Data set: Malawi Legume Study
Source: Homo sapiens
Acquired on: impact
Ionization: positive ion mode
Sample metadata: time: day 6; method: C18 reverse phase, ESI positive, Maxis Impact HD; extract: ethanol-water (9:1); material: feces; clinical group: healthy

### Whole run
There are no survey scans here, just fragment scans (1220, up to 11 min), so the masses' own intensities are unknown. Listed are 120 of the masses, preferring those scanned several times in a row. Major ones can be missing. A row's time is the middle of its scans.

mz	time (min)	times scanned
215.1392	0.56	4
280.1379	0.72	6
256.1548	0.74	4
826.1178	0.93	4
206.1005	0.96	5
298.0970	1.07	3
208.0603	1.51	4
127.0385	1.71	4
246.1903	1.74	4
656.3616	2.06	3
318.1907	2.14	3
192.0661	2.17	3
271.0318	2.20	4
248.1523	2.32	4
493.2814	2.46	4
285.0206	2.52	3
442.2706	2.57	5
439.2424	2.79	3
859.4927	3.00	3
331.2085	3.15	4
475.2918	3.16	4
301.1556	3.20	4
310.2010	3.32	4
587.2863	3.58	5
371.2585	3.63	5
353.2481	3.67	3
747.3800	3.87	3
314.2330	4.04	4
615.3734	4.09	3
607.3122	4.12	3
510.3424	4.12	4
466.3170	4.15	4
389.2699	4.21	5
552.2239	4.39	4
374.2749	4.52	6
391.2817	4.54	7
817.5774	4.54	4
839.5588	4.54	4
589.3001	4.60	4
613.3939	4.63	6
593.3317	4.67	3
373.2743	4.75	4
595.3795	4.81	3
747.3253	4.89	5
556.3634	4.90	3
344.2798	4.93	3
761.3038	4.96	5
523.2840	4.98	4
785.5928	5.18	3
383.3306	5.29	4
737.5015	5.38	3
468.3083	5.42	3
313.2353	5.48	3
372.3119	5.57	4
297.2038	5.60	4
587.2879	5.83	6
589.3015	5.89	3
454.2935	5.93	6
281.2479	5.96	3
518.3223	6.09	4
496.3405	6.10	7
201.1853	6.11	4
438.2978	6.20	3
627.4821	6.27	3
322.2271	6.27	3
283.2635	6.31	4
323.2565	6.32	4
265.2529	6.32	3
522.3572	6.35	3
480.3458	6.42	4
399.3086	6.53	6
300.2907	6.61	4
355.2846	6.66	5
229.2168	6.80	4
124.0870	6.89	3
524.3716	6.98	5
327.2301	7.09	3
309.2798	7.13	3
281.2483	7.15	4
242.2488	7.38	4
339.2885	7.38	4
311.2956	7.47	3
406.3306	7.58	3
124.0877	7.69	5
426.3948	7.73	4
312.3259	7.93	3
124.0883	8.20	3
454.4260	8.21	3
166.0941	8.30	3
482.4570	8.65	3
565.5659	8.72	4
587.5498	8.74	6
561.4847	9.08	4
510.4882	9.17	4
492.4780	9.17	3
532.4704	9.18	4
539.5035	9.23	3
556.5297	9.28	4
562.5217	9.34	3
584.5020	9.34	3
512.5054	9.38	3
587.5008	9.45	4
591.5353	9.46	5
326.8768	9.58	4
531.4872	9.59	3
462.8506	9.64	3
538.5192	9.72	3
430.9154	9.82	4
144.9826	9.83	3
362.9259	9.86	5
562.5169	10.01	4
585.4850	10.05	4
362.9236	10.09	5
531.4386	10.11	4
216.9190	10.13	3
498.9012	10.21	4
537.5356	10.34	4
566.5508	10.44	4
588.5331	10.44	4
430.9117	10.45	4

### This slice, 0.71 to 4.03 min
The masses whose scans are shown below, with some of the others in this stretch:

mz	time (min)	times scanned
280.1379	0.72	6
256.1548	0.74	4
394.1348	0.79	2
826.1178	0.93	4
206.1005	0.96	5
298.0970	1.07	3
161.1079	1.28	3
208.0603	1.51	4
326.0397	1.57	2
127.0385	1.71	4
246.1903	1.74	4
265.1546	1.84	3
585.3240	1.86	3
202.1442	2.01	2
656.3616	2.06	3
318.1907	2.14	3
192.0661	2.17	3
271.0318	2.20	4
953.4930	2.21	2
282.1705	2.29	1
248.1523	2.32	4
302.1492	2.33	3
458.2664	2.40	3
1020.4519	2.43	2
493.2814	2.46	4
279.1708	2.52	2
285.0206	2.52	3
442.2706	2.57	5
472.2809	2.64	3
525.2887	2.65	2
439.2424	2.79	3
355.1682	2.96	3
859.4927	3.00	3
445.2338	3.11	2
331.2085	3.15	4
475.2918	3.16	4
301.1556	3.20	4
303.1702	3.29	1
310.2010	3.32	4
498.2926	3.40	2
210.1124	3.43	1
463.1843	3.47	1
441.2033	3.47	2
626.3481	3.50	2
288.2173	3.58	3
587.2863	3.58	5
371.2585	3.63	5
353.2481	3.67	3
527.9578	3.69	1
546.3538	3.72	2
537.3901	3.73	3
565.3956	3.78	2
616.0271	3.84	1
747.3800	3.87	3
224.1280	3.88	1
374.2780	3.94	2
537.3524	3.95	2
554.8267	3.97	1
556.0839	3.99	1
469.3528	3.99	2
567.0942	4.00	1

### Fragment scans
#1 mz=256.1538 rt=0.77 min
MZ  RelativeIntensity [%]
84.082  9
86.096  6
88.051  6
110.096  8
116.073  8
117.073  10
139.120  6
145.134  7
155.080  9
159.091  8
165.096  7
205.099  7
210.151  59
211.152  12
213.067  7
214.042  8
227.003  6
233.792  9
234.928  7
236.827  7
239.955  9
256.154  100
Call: Tentative composition C13H22NO4+. Another ion of the same compound would help confirm this.

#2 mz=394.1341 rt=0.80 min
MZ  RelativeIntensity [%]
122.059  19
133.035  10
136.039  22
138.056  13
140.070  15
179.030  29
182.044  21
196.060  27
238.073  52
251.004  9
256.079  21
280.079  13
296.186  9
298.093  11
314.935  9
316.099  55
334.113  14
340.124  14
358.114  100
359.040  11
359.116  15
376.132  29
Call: Tentative composition C15H24NO11+.
Structure candidates for C15H23NO11 [M+H]+, most likely first: CC(=O)NC(C(O)CC(=O)C(=O)O)C(O)C(O)C(COC(C)=O)OC(C)=O: 19%; CC(=O)NC1C(O)CC(O)(C(=O)O)OC1C(O)C(COC(C)=O)OC(C)=O: 16%; CC(=O)NC1C(O)CC(O)(C(=O)O)OC1C(OC(C)=O)C(O)COC(C)=O: 9%; none of these: 56%
Fragment ions: 122.059 C7H8NO+; 136.039 C7H6NO2+; 138.056 C7H8NO2+; 140.070 C7H10NO2+; 182.044 C8H8NO4+; 196.060 C9H10NO4+; 251.004 C7H7O10+; 298.093 C13H16NO7+; 334.113 C13H20NO9+; 340.124 C12H22NO10+; 358.114 C15H20NO9+

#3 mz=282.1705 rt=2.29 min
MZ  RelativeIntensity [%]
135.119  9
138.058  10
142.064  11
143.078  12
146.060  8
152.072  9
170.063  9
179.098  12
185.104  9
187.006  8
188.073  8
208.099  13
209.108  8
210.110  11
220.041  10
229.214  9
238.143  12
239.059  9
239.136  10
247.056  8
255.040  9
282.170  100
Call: Tentative composition C15H24NO4+.

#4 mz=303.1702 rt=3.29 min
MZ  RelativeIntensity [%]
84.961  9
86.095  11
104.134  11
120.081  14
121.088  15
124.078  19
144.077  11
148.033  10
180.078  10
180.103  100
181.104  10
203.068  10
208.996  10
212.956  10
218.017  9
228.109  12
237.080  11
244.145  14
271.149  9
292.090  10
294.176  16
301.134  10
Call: C17H23N2O3+; most likely C17H22N2O3 as [M+H]+. No structure assigned. A better scan would help confirm this.
Fragment ions: 86.095 C5H12N+; 120.081 C8H10N+; 180.103 C10H14NO2+

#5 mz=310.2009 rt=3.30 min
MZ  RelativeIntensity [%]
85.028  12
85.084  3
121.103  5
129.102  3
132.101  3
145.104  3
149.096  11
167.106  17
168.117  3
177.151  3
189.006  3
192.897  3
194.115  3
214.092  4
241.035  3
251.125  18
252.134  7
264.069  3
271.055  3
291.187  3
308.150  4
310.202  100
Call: Tentative composition C17H28NO4+.

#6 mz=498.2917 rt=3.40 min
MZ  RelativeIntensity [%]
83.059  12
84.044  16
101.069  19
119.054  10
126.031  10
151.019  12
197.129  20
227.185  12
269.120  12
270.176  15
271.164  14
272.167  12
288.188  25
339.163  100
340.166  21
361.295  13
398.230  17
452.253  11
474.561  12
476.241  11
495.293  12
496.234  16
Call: Low-mass fragments fit 84.044 C4H6NO+. Possible markers: 84.044 (glutamate or glutamine fragment). No confident formula. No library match.

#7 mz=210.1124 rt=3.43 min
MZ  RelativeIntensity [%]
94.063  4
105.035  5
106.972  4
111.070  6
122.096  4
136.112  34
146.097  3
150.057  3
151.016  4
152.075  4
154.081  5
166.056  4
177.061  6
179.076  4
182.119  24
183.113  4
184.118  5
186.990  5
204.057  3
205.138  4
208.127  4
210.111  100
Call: Tentative composition C11H16NO3+.
Fragment ions: 105.035 C7H5O+; 122.096 C8H12N+; 136.112 C9H14N+; 146.097 C10H12N+; 182.119 C10H16NO2+; 210.111 C11H16NO3+ precursor

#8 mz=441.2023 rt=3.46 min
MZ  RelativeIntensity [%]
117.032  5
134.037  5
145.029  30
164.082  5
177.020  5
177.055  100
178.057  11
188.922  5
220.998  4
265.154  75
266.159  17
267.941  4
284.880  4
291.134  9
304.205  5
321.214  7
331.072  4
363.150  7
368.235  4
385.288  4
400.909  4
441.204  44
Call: [M+H]+ of C24H28N2O6. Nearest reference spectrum Diferuloyl putrescine, COc1cc(C=CC(=O)NCCCCNC(=O)C=Cc2ccc(O)c(OC)c2)ccc1O; the fit is partial, so an isomer is as likely. Compound class: Benzenoids / Phenols.
Fragment ions: 145.029 C9H5O2+; 177.055 C10H9O3+; 265.154 C14H21N2O3+; 291.134 C15H19N2O4+; 441.204 C24H29N2O6+ precursor

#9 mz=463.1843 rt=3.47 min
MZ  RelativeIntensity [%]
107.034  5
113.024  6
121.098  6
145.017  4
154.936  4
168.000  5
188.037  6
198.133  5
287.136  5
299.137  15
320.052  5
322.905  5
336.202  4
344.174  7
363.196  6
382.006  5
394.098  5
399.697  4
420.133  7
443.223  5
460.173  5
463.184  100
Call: Appears at about the same time as scan 8, and together they fit one molecule, C24H28N2O6, as [M+H]+ there and [M+Na]+ here. [M+Na]+ of C24H28N2O6; best candidate, uncertain: Diferuloyl putrescine, COc1cc(C=CC(=O)NCCCCNC(=O)C=Cc2ccc(O)c(OC)c2)ccc1O. Likely class: Cinnamic acids and derivatives. A better scan would help confirm this.
Structure candidates for C24H28N2O6 [M+Na]+, most likely first: Diferuloyl putrescine, COc1cc(C=CC(=O)NCCCCNC(=O)C=Cc2ccc(O)c(OC)c2)ccc1O: 66%; COc1ccc(C=CC(=O)NCCCCNC(=O)C=Cc2ccc(OC)c(O)c2)cc1O: 6%; none of these: 28%
Fragment ions: 107.034 C3H7O4+; 113.024 C5H5O3+; 287.136 C14H20N2NaO3+; 320.052 C16H11NNaO5+; 363.196 C22H28NaO3+; 463.184 C24H28N2NaO6+ precursor

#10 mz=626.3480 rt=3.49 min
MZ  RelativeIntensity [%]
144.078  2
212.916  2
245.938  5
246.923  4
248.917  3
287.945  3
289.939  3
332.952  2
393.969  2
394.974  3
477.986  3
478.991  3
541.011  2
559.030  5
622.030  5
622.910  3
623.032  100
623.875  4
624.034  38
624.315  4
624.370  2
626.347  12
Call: Tentative composition C30H53NNaO11+. Another ion of the same compound would help confirm this. Much of the strong signal is not assigned to this ion.

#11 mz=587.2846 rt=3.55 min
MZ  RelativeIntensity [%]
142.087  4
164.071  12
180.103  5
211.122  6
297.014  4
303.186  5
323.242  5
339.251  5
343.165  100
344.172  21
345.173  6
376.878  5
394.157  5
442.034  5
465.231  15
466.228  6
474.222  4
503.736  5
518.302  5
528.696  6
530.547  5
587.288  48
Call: C33H39N4O6+; most likely C33H38N4O6 as [M+H]+. No structure assigned. Likely class: Tetrapyrroles and derivatives. A better scan would help confirm this.
Structure candidates for C33H38N4O6 [M+H]+, most likely first: C=CC1=C(C)C(Cc2[nH]c(C=C3N=C(CC4NC(=O)C(C)=C4C=C)C(C)=C3CCC(=O)O)c(CCC(=O)O)c2C)NC1=O (in silico): 12%; none of these: 88%
Fragment ions: 142.087 C7H12NO2+; 164.071 C9H10NO2+; 180.103 C10H14NO2+; 211.122 C14H15N2+; 303.186 C21H23N2+; 343.165 C19H23N2O4+; 474.222 C31H28N3O2+; 587.288 C33H39N4O6+ precursor

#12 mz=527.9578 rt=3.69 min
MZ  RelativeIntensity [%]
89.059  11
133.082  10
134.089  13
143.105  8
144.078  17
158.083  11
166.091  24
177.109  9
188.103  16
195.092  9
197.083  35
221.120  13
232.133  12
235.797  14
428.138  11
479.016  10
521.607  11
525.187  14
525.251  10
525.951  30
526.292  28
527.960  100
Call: Low-mass fragments fit 89.059 C4H9O2+. Possible markers: 89.059 (polyethylene glycol unit). No confident formula. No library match.

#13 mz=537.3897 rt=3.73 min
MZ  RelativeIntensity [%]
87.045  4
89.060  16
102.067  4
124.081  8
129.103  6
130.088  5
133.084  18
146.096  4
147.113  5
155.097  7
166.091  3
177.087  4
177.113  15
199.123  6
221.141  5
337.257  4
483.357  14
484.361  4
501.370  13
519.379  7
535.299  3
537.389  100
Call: Tentative composition C30H53N2O6+.
Structure candidates for C30H52N2O6 [M+H]+, most likely first: Lys-CA, CC(CCC(=O)NC(CCCCN)C(=O)O)C1CCC2C3C(O)CC4CC(O)CCC4(C)C3CC(O)C12C: 14%; CC(CCC(=O)NCCCCC(N)C(=O)O)C1CCC2C3C(O)C(O)C4CC(O)CCC4(C)C3CCC12C (in silico): 9%; CC(CCC(=O)C(N)(CCCCN)C(=O)O)C1CCC2C3C(O)CC4CC(O)CCC4(C)C3CC(O)C12C: 5%; none of these: 72%
Fragment ions: 87.045 C4H7O2+; 129.103 C6H13N2O+; 130.088 C6H12NO2+; 146.096 C10H12N+; 147.113 C6H15N2O2+; 177.087 C6H13N2O4+; 199.123 C13H15N2+; 337.257 C17H37O6+; 483.357 C30H47N2O3+; 501.370 C30H49N2O4+; 519.379 C30H51N2O5+; 537.389 C30H53N2O6+ precursor

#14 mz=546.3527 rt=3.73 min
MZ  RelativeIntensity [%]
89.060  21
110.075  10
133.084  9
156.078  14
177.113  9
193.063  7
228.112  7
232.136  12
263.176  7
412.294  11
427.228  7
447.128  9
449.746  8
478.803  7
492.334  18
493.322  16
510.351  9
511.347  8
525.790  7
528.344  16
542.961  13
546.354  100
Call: Composition C30H48N3O6+; not identified further. A better scan would help confirm this.

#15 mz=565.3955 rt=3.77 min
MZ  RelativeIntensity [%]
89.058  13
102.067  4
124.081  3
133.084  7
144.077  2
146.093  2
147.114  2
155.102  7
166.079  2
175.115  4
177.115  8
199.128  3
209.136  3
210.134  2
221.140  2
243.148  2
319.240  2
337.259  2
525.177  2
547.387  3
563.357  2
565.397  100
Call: Losses from the precursor: H2O to 547.387. Low-mass fragments fit 89.058 C4H9O2+. Possible markers: 89.058 (polyethylene glycol unit). No confident formula. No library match.

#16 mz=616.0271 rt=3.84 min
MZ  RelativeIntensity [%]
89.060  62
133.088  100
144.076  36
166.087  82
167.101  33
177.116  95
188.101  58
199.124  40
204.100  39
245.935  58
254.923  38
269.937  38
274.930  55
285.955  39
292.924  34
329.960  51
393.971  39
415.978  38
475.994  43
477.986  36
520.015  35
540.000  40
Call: Reads as inorganic or metal-containing ion. A better scan would help confirm this.

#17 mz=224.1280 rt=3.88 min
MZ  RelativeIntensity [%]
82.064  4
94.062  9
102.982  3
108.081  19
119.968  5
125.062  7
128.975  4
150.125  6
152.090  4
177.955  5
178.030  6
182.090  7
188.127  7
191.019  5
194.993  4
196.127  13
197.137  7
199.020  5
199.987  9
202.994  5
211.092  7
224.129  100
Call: Tentative composition C12H18NO3+. The call may need more than this one scan.

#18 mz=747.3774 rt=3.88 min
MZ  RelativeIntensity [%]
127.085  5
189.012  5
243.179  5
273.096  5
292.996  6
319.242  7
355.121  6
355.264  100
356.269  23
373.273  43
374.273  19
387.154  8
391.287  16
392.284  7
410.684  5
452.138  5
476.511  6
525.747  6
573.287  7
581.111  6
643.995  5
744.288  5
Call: Tentative composition C36H59O16+.
Fragment ions: 273.096 C12H17O7+; 319.242 C24H31+; 355.121 C13H23O11+; 355.264 C24H35O2+; 373.273 C24H37O3+; 391.287 C24H39O4+; 573.287 C28H45O12+

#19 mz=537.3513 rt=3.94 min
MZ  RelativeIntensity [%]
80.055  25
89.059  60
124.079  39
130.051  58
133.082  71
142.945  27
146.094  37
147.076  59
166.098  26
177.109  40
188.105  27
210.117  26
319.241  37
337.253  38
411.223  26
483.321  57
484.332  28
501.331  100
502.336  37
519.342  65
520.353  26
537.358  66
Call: Tentatively Gln-CA, CC(CCC(=O)NC(CCC(N)=O)C(=O)O)C1CCC2C3C(O)CC4CC(O)CCC4(C)C3CC(O)C12C or a related isomer (C29H48N2O7, [M+H]+). Likely class: Steroids and steroid derivatives.
Structure candidates for C29H48N2O7 [M+H]+, most likely first: Gln-CA, CC(CCC(=O)NC(CCC(N)=O)C(=O)O)C1CCC2C3C(O)CC4CC(O)CCC4(C)C3CC(O)C12C: 11%; none of these: 89%
Fragment ions: 130.051 C5H8NO3+; 147.076 C5H11N2O3+; 188.105 C12H14NO+; 319.241 C19H31N2O2+; 483.321 C29H43N2O4+; 501.331 C29H45N2O5+; 519.342 C29H47N2O6+; 537.358 C29H49N2O7+ precursor

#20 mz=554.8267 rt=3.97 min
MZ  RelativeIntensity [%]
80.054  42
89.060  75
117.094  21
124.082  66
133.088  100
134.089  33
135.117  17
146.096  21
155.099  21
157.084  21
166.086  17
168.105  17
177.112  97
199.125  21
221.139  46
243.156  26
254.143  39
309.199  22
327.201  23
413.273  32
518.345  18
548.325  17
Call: Low-mass fragments fit 135.117 C10H15+, 89.060 C4H9O2+. Possible markers: 89.060 (polyethylene glycol unit). No confident formula. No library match.

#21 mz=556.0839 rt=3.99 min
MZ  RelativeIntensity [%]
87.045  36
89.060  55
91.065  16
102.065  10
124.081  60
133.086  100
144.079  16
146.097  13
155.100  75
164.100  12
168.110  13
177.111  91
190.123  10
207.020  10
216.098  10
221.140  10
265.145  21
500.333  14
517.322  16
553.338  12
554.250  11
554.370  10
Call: Low-mass fragments fit 146.097 C10H12N+, 89.060 C4H9O2+, 87.045 C4H7O2+. Possible markers: 89.060 (polyethylene glycol unit). No confident formula. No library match.

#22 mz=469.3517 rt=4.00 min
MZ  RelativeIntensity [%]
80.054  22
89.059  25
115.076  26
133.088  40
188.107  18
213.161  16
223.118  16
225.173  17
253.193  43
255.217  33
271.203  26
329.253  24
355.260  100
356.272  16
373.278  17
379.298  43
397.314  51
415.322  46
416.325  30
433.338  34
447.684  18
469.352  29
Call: Composition C27H49O6+; not identified further. A better scan would help confirm this. Much of the strong signal is not assigned to this ion.

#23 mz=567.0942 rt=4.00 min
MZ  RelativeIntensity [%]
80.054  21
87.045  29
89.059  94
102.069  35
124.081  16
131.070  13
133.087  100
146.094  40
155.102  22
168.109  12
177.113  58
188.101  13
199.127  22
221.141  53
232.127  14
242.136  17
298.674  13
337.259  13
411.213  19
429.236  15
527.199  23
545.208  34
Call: Low-mass fragments fit 89.059 C4H9O2+, 87.045 C4H7O2+. Possible markers: 89.059 (polyethylene glycol unit). No confident formula. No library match.

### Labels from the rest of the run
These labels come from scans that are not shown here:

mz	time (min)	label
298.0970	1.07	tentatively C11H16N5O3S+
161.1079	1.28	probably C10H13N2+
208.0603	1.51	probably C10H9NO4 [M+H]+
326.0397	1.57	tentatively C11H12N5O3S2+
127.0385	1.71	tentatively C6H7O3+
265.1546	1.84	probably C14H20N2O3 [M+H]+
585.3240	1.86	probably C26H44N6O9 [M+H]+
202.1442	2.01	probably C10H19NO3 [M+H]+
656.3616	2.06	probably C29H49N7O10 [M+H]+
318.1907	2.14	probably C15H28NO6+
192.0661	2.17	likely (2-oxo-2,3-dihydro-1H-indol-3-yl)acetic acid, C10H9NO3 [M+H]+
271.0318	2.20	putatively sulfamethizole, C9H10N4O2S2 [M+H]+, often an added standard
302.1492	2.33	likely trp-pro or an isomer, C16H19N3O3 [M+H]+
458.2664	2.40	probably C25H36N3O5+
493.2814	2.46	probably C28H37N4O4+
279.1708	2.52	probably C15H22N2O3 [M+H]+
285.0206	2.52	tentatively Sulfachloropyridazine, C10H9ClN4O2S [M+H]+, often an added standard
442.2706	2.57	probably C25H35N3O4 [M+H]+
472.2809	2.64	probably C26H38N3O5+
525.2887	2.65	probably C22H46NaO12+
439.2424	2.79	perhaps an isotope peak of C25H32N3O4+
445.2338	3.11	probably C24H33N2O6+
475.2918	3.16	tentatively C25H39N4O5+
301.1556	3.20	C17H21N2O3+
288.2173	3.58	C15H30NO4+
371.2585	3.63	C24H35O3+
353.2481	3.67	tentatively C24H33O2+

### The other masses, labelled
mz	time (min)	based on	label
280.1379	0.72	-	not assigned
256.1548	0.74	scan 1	tentatively C13H22NO4+
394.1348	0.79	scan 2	tentatively C15H24NO11+
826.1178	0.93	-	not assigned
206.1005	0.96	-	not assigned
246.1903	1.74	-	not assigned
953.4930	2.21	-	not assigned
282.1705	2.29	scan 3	tentatively C15H24NO4+
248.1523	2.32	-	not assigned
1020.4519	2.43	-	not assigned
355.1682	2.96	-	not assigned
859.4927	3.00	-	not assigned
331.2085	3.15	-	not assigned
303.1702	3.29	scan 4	probably C17H22N2O3 [M+H]+
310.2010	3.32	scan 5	tentatively C17H28NO4+
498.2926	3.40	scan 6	not assigned
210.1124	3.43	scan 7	tentatively C11H16NO3+
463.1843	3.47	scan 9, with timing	probably [M+Na]+ of the molecule that gives 441.2033 (tentatively Diferuloyl putrescine or an isomer)
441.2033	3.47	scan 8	tentatively Diferuloyl putrescine or an isomer, C24H28N2O6 [M+H]+
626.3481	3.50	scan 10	tentatively C30H53NNaO11+ (the spectrum may be mixed)
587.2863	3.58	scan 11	probably C33H38N4O6 [M+H]+
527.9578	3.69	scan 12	not assigned
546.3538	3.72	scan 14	probably C30H48N3O6+
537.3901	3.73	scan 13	tentatively C30H53N2O6+
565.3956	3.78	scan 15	not assigned
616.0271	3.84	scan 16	probably an inorganic or metal-containing ion
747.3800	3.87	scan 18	tentatively C36H59O16+
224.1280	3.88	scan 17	tentatively C12H18NO3+
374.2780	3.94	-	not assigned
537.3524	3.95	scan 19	tentatively Gln-CA or an isomer, C29H48N2O7 [M+H]+
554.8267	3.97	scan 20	not assigned
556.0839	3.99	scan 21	not assigned
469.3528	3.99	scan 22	probably C27H49O6+ (the spectrum may be mixed)
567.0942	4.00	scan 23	not assigned

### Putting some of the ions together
- At 3.47 min, 2 masses probably come from one molecule, tentatively Diferuloyl putrescine or an isomer (C24H28N2O6): 441.2033 [M+H]+ and 463.1843 [M+Na]+.